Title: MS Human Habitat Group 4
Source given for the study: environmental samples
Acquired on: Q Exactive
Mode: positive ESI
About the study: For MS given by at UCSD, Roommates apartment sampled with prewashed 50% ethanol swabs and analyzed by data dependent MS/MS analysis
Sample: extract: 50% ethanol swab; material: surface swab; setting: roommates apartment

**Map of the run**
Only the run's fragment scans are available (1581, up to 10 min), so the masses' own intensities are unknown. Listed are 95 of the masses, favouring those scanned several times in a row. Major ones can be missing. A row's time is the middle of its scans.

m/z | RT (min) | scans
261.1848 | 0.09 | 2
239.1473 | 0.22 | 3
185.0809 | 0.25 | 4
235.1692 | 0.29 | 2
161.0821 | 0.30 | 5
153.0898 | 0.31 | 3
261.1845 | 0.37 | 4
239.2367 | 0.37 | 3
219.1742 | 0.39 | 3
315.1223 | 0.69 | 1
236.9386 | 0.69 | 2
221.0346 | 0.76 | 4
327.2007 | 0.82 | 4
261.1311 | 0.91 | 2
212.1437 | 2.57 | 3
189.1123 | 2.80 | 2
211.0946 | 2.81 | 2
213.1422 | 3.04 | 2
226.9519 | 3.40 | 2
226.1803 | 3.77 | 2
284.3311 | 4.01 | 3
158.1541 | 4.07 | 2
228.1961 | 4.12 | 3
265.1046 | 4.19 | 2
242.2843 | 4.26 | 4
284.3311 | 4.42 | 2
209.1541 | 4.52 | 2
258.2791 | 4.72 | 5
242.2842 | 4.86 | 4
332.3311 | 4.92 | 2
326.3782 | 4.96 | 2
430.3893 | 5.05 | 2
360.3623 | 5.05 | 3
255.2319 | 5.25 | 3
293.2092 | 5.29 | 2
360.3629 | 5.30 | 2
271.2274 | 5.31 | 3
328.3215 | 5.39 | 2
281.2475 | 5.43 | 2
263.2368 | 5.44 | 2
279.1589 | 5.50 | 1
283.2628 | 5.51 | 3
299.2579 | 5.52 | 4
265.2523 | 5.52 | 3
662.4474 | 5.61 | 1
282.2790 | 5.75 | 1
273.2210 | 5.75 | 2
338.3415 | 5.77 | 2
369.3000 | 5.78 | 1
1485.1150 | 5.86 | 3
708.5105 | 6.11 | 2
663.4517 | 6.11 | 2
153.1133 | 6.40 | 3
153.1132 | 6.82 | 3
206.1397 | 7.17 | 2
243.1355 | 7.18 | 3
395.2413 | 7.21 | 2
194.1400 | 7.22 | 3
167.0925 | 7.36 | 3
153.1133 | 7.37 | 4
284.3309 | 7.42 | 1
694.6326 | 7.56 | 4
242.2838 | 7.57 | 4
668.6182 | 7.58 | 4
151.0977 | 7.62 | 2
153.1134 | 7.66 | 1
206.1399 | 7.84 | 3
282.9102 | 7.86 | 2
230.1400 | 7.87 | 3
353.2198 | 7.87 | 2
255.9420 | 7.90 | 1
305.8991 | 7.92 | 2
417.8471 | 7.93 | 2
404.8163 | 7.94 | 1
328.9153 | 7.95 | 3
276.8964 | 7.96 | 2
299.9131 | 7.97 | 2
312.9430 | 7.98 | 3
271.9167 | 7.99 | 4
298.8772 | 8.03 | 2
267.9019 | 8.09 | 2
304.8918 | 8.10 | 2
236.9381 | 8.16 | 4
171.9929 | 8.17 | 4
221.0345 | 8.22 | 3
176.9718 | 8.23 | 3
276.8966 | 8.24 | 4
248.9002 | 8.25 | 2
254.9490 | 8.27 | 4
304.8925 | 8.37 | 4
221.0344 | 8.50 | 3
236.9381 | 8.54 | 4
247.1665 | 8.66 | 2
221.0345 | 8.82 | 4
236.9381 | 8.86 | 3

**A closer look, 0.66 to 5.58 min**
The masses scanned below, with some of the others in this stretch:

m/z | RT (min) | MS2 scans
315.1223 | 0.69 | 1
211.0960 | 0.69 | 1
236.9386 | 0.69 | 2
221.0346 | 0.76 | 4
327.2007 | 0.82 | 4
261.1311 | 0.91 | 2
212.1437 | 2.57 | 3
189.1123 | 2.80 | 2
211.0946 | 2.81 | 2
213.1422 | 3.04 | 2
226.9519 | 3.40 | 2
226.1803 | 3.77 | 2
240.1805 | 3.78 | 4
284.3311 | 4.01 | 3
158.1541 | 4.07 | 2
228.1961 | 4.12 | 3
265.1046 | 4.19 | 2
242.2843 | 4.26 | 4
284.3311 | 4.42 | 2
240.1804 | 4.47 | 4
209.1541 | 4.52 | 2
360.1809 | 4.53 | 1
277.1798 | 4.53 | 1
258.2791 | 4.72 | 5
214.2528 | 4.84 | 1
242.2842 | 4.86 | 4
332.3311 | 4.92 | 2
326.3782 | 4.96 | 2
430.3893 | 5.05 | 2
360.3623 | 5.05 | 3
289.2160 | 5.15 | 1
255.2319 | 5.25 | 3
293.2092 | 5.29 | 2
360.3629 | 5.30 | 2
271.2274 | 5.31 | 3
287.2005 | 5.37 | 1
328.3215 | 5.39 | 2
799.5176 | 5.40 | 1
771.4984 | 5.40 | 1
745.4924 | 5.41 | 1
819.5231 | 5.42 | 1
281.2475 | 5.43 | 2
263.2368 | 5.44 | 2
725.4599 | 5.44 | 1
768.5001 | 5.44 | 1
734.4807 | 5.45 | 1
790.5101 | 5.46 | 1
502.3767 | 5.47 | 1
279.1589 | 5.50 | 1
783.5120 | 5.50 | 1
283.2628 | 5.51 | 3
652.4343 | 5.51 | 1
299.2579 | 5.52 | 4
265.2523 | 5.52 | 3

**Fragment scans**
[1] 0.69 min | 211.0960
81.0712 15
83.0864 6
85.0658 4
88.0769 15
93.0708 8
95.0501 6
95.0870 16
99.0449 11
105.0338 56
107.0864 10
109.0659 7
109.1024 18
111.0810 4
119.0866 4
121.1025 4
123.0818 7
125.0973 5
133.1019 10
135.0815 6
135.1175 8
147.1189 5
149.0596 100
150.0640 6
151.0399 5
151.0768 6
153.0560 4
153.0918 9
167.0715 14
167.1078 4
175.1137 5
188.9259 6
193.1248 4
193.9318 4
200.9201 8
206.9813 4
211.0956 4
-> Likely formula C11H14O4 ([M+H]+, ion C11H15O4+). This scan alone may not settle the call.
Fragment ions: 211.0956: C11H15O4+ precursor; 167.0715: C9H11O3+ (loss of C2H4O); 153.0918: C9H13O2+ (loss of C2H2O2); 151.0768: C9H11O2+ (loss of C2H4O2); 151.0399: C8H7O3+ (loss of C3H8O); 149.0596: C9H9O2+ (loss of C2H6O2); 135.0815: C9H11O+ (loss of C2H4O3); 133.1019: C10H13+ (loss of CH2O4); 125.0973: C8H13O+ (loss of C3H2O3); 123.0818: C8H11O+ (loss of C3H4O3); 119.0866: C9H11+ (loss of C2H4O4); 111.0810: C7H11O+ (loss of C4H4O3); 109.1024: C8H13+ (loss of C3H2O4); 109.0659: C7H9O+ (loss of C4H6O3); 107.0864: C8H11+ (loss of C3H4O4); 105.0338: C7H5O+ (loss of C4H10O3); 99.0449: C5H7O2+ (loss of C6H8O2); 95.0501: C6H7O+ (loss of C5H8O3); 93.0708: C7H9+ (loss of C4H6O4); 85.0658: C5H9O+ (loss of C6H6O3); 83.0864: C6H11+ (loss of C5H4O4)

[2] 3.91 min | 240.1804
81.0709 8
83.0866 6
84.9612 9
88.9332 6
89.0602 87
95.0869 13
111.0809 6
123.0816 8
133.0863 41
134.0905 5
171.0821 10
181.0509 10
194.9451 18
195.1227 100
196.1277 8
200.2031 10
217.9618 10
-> Likely formula C10H22O5 ([M+NH4]+, ion C10H26NO5+).
Fragment ions: 195.1227: C8H19O5+ (loss of C2H7N); 123.0816: C8H11O+; 111.0809: C7H11O+; 89.0602: C4H9O2+; 83.0866: C6H11+; 81.0709: C6H9+
Possible structures for C10H22O5 [M+NH4]+ (probability): 3,6,9,12-Tetraoxatetradecan-1-ol, CCOCCOCCOCCOCCO, p=0.28; none of these, p=0.72

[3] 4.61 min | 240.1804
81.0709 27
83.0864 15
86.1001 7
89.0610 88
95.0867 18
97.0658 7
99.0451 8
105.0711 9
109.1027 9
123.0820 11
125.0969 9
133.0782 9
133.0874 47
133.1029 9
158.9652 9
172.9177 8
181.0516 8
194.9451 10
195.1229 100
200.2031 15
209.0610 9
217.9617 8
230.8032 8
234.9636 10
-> [M+NH4]+ of C10H22O5; a weak lead is 3,6,9,12-Tetraoxatetradecan-1-ol, CCOCCOCCOCCOCCO or something close to it.
Fragment ions: 195.1229: C8H19O5+ (loss of C2H7N); 125.0969: C8H13O+; 105.0711: C8H9+; 99.0451: C5H7O2+; 97.0658: C6H9O+; 95.0867: C7H11+; 89.0610: C4H9O2+; 83.0864: C6H11+; 81.0709: C6H9+
Possible structures for C10H22O5 [M+NH4]+ (probability): 3,6,9,12-Tetraoxatetradecan-1-ol, CCOCCOCCOCCOCCO, p=0.39; none of these, p=0.61

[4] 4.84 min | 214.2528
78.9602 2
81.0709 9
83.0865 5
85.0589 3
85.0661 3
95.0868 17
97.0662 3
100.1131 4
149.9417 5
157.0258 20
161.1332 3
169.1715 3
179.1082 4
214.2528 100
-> Tentative composition C14H32N+.

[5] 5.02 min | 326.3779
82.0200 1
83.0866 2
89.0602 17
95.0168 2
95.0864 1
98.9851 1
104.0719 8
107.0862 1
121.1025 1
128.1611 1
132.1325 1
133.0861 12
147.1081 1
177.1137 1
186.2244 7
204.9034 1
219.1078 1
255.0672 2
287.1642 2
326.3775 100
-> Ion formula C22H48N+; adduct and structure open.

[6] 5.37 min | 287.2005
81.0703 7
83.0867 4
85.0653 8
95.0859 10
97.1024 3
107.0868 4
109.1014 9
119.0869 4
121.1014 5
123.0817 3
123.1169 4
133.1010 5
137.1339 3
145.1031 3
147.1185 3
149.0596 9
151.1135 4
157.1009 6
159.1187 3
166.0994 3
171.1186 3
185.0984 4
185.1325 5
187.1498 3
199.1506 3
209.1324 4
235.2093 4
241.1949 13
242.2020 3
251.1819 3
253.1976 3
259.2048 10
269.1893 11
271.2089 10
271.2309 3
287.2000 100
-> Ion formula C19H27O2+; adduct and structure open. Possibly formed in the source.
Fragment ions: 287.2000: C19H27O2+ precursor; 241.1949: C18H25+ (loss of CH2O2); 209.1324: C16H17+; 185.1325: C14H17+ (loss of C5H10O2); 166.0994: C10H14O2+•; 157.1009: C12H13+ (loss of C7H14O2); 149.0596: C9H9O2+ (loss of C10H18); 137.1339: C10H17+ (loss of C9H10O2); 133.1010: C10H13+ (loss of C9H14O2); 123.1169: C9H15+ (loss of C10H12O2); 123.0817: C8H11O+ (loss of C11H16O); 121.1014: C9H13+ (loss of C10H14O2); 119.0869: C9H11+ (loss of C10H16O2); 109.1014: C8H13+ (loss of C11H14O2); 107.0868: C8H11+ (loss of C11H16O2); 97.1024: C7H13+ (loss of C12H14O2); 95.0859: C7H11+ (loss of C12H16O2); 85.0653: C5H9O+; 83.0867: C6H11+; 81.0703: C6H9+

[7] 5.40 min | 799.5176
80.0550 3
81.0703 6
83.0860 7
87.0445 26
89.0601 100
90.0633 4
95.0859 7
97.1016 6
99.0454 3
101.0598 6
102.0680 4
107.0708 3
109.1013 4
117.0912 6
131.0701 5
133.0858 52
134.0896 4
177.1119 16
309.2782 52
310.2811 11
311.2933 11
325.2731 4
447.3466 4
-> Small ions: 97.1016 C7H13+, 95.0859 C7H11+, 89.0601 C4H9O2+, 87.0445 C4H7O2+, 83.0860 C6H11+, 81.0703 C6H9+. Often a marker: 89.0601 (polyethylene glycol unit); isomers are possible. No confident formula. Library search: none.

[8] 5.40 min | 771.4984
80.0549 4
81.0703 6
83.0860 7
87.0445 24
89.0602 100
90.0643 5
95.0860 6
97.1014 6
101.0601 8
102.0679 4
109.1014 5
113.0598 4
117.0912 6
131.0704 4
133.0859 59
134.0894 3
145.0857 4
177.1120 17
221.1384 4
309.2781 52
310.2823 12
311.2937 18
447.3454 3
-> Small ions: 109.1014 C8H13+, 101.0601 C5H9O2+, 97.1014 C7H13+, 95.0860 C7H11+, 89.0602 C4H9O2+, 87.0445 C4H7O2+, 83.0860 C6H11+, 81.0703 C6H9+. Often a marker: 89.0602 (polyethylene glycol unit); isomers are possible. No confident formula. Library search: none.

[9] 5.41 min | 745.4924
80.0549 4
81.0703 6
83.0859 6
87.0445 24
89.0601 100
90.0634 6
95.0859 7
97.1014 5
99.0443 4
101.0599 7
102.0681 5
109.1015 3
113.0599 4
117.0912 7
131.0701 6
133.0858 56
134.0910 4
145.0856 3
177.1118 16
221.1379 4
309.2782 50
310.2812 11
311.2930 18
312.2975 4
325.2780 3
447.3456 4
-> Small ions: 101.0599 C5H9O2+, 97.1014 C7H13+, 95.0859 C7H11+, 89.0601 C4H9O2+, 87.0445 C4H7O2+, 83.0859 C6H11+, 81.0703 C6H9+. Often a marker: 89.0601 (polyethylene glycol unit); isomers are possible. No confident formula. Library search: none.

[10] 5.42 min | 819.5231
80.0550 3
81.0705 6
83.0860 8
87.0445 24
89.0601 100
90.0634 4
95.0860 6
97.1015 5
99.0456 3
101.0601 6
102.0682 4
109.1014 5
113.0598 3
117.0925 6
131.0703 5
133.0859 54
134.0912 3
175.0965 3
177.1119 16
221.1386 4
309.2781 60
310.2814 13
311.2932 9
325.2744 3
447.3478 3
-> Small ions: 109.1014 C8H13+, 101.0601 C5H9O2+, 97.1015 C7H13+, 95.0860 C7H11+, 89.0601 C4H9O2+, 87.0445 C4H7O2+, 83.0860 C6H11+, 81.0705 C6H9+. Often a marker: 89.0601 (polyethylene glycol unit); isomers are possible. No confident formula. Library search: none.

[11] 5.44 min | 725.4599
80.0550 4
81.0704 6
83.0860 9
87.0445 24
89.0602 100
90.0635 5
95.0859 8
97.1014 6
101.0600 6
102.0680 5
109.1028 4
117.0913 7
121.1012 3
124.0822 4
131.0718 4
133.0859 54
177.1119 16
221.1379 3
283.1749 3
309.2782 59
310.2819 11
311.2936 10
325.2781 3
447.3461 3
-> Small ions: 117.0913 C6H13O2+, 101.0600 C5H9O2+, 97.1014 C7H13+, 95.0859 C7H11+, 89.0602 C4H9O2+, 87.0445 C4H7O2+, 83.0860 C6H11+, 81.0704 C6H9+. Often a marker: 89.0602 (polyethylene glycol unit); isomers are possible. No confident formula. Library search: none.

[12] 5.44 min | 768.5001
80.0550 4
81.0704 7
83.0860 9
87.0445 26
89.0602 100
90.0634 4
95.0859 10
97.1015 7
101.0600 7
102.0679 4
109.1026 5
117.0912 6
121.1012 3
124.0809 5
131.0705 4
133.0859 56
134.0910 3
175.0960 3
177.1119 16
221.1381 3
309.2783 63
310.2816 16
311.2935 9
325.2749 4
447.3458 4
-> Small ions: 101.0600 C5H9O2+, 97.1015 C7H13+, 95.0859 C7H11+, 89.0602 C4H9O2+, 87.0445 C4H7O2+, 83.0860 C6H11+, 81.0704 C6H9+. Often a marker: 89.0602 (polyethylene glycol unit); isomers are possible. No confident formula. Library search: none.

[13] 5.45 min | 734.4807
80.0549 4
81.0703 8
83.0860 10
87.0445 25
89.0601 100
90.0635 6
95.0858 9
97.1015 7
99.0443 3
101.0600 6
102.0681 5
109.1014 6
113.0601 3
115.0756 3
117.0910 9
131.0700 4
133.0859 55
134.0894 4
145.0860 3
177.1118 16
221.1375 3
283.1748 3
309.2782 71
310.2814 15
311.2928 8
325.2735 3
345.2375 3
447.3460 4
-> Small ions: 109.1014 C8H13+, 101.0600 C5H9O2+, 97.1015 C7H13+, 95.0858 C7H11+, 89.0601 C4H9O2+, 87.0445 C4H7O2+, 83.0860 C6H11+, 81.0703 C6H9+. Often a marker: 89.0601 (polyethylene glycol unit); isomers are possible. No confident formula. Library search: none.

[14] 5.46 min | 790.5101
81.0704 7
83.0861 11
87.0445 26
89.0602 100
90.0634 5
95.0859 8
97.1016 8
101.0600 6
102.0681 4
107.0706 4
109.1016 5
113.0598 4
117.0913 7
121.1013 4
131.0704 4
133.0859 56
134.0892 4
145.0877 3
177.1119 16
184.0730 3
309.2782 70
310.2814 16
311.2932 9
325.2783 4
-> Small ions: 117.0913 C6H13O2+, 101.0600 C5H9O2+, 97.1016 C7H13+, 95.0859 C7H11+, 89.0602 C4H9O2+, 87.0445 C4H7O2+, 83.0861 C6H11+, 81.0704 C6H9+. Often a marker: 89.0602 (polyethylene glycol unit); isomers are possible. No confident formula. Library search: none.

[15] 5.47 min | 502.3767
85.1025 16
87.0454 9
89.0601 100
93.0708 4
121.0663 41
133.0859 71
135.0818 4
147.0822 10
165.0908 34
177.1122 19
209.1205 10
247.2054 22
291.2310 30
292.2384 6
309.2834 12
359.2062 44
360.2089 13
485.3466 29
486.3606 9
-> Likely formula C27H48O7 ([M+NH4]+, ion C27H52NO7+).
Fragment ions: 359.2062: C18H31O7+ (loss of C9H21N); 247.2054: C17H27O+; 209.1205: C15H15N+•; 165.0908: C10H13O2+; 135.0818: C9H11O+
Possible structures for C27H48O7 [M+NH4]+ (probability): CCCCCCC(C)(C)c1ccc(OCCOCCOCCOCCOCCOCCO)cc1, p=0.21; CCCCCCCCCc1ccc(OCCOCCOCCOCCOCCOCCO)cc1, p=0.14; none of these, p=0.65

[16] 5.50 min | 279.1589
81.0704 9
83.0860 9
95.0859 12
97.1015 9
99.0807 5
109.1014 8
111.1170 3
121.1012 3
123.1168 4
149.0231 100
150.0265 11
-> Tentative: Dibutyl phthalate (C16H22O4, [M+H]+), CCCCOC(=O)c1ccccc1C(=O)OCCCC, or a close isomer.
Fragment ions: 149.0231: C8H5O3+ (loss of C8H18O); 123.1168: C9H15+ (loss of C7H8O4); 121.1012: C9H13+ (loss of C7H10O4); 109.1014: C8H13+ (loss of C8H10O4); 95.0859: C7H11+ (loss of C9H12O4); 81.0704: C6H9+ (loss of C10H14O4)

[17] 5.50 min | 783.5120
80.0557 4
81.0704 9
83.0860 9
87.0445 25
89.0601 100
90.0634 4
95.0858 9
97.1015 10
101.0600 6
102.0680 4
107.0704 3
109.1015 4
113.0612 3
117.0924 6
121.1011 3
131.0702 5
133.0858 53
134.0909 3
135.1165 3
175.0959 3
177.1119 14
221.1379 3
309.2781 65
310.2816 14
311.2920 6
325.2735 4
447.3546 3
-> Small ions: 101.0600 C5H9O2+, 97.1015 C7H13+, 95.0858 C7H11+, 89.0601 C4H9O2+, 87.0445 C4H7O2+, 83.0860 C6H11+, 81.0704 C6H9+. Often a marker: 89.0601 (polyethylene glycol unit); isomers are possible. No confident formula. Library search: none.

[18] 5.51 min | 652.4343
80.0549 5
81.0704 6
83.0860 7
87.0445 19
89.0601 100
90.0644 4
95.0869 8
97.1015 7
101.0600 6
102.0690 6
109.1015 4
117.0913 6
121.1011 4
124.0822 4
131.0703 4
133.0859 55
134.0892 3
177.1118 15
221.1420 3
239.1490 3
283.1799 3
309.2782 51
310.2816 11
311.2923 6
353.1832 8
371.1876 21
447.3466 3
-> Small ions: 117.0913 C6H13O2+, 101.0600 C5H9O2+, 97.1015 C7H13+, 89.0601 C4H9O2+, 87.0445 C4H7O2+, 83.0860 C6H11+, 81.0704 C6H9+. Often a marker: 89.0601 (polyethylene glycol unit); isomers are possible. No confident formula. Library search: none.

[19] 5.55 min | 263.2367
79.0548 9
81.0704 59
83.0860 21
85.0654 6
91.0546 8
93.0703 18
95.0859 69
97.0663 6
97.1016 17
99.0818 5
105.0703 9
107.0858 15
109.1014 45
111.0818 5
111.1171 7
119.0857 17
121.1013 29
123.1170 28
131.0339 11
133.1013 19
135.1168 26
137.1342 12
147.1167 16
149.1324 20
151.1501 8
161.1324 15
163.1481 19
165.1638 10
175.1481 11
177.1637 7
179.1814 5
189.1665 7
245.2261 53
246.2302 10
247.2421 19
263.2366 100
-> Ion formula C18H31O+; adduct and structure open.
Fragment ions: 263.2366: C18H31O+ precursor; 245.2261: C18H29+ (loss of H2O); 177.1637: C13H21+ (loss of C5H10O); 175.1481: C13H19+ (loss of C5H12O); 165.1638: C12H21+ (loss of C6H10O); 163.1481: C12H19+ (loss of C6H12O); 161.1324: C12H17+ (loss of C6H14O); 149.1324: C11H17+ (loss of C7H14O); 147.1167: C11H15+ (loss of C7H16O); 135.1168: C10H15+ (loss of C8H16O); 133.1013: C10H13+ (loss of C8H18O); 123.1170: C9H15+ (loss of C9H16O); 121.1013: C9H13+ (loss of C9H18O); 119.0857: C9H11+ (loss of C9H20O); 111.1171: C8H15+ (loss of C10H16O); 111.0818: C7H11O+ (loss of C11H20); 109.1014: C8H13+ (loss of C10H18O); 107.0858: C8H11+ (loss of C10H20O); 105.0703: C8H9+ (loss of C10H22O); 97.1016: C7H13+ (loss of C11H18O); 95.0859: C7H11+ (loss of C11H20O); 93.0703: C7H9+ (loss of C11H22O); 91.0546: C7H7+ (loss of C11H24O); 85.0654: C5H9O+ (loss of C13H22); 83.0860: C6H11+ (loss of C12H20O); 81.0704: C6H9+ (loss of C12H22O); 79.0548: C6H7+ (loss of C12H24O)

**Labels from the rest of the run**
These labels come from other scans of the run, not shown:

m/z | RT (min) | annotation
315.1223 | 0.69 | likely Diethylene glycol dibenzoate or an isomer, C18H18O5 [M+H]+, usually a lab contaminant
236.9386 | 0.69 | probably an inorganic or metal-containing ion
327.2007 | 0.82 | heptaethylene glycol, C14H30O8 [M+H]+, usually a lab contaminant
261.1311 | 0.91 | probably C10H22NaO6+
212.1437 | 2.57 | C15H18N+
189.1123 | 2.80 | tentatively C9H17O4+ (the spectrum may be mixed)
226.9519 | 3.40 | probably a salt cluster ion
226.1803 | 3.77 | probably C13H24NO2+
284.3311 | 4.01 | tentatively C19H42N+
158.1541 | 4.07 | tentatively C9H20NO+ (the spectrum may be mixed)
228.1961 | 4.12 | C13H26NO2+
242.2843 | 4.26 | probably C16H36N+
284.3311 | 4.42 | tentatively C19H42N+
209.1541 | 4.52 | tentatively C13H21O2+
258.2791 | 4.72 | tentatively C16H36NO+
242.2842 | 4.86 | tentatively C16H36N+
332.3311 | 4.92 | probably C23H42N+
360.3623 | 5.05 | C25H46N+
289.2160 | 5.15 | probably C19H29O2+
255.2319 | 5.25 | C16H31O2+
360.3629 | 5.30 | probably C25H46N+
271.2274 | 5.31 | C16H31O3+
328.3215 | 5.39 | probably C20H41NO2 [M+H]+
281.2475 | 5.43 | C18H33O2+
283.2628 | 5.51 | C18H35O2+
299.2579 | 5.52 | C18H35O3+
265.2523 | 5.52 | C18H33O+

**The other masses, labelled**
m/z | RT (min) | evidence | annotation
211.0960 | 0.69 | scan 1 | probably C11H14O4 [M+H]+
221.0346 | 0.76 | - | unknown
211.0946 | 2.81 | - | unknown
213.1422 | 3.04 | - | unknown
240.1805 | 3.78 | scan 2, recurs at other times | probably C10H22O5 [M+NH4]+ (perhaps background, or a peak's tail)
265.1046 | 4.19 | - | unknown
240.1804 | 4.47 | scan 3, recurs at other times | tentatively 3,6,9,12-Tetraoxatetradecan-1-ol or an isomer, C10H22O5 [M+NH4]+, usually a lab contaminant (perhaps background, or a peak's tail)
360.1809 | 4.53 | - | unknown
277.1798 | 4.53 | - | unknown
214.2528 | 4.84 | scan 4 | tentatively C14H32N+
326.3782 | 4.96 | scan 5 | probably C22H48N+
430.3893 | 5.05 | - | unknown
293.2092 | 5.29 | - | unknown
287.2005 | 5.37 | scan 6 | probably C19H27O2+
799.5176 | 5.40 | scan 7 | unknown
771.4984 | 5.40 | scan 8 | unknown
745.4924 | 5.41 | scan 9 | unknown
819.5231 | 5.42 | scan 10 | unknown
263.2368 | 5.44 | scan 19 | C18H31O+
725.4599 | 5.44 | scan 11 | unknown
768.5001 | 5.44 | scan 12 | unknown
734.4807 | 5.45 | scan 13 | unknown
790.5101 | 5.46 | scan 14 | unknown
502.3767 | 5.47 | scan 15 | probably C27H48O7 [M+NH4]+
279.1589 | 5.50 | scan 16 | tentatively Dibutyl phthalate or an isomer, C16H22O4 [M+H]+, usually a lab contaminant
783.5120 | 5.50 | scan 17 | unknown
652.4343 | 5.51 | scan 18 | unknown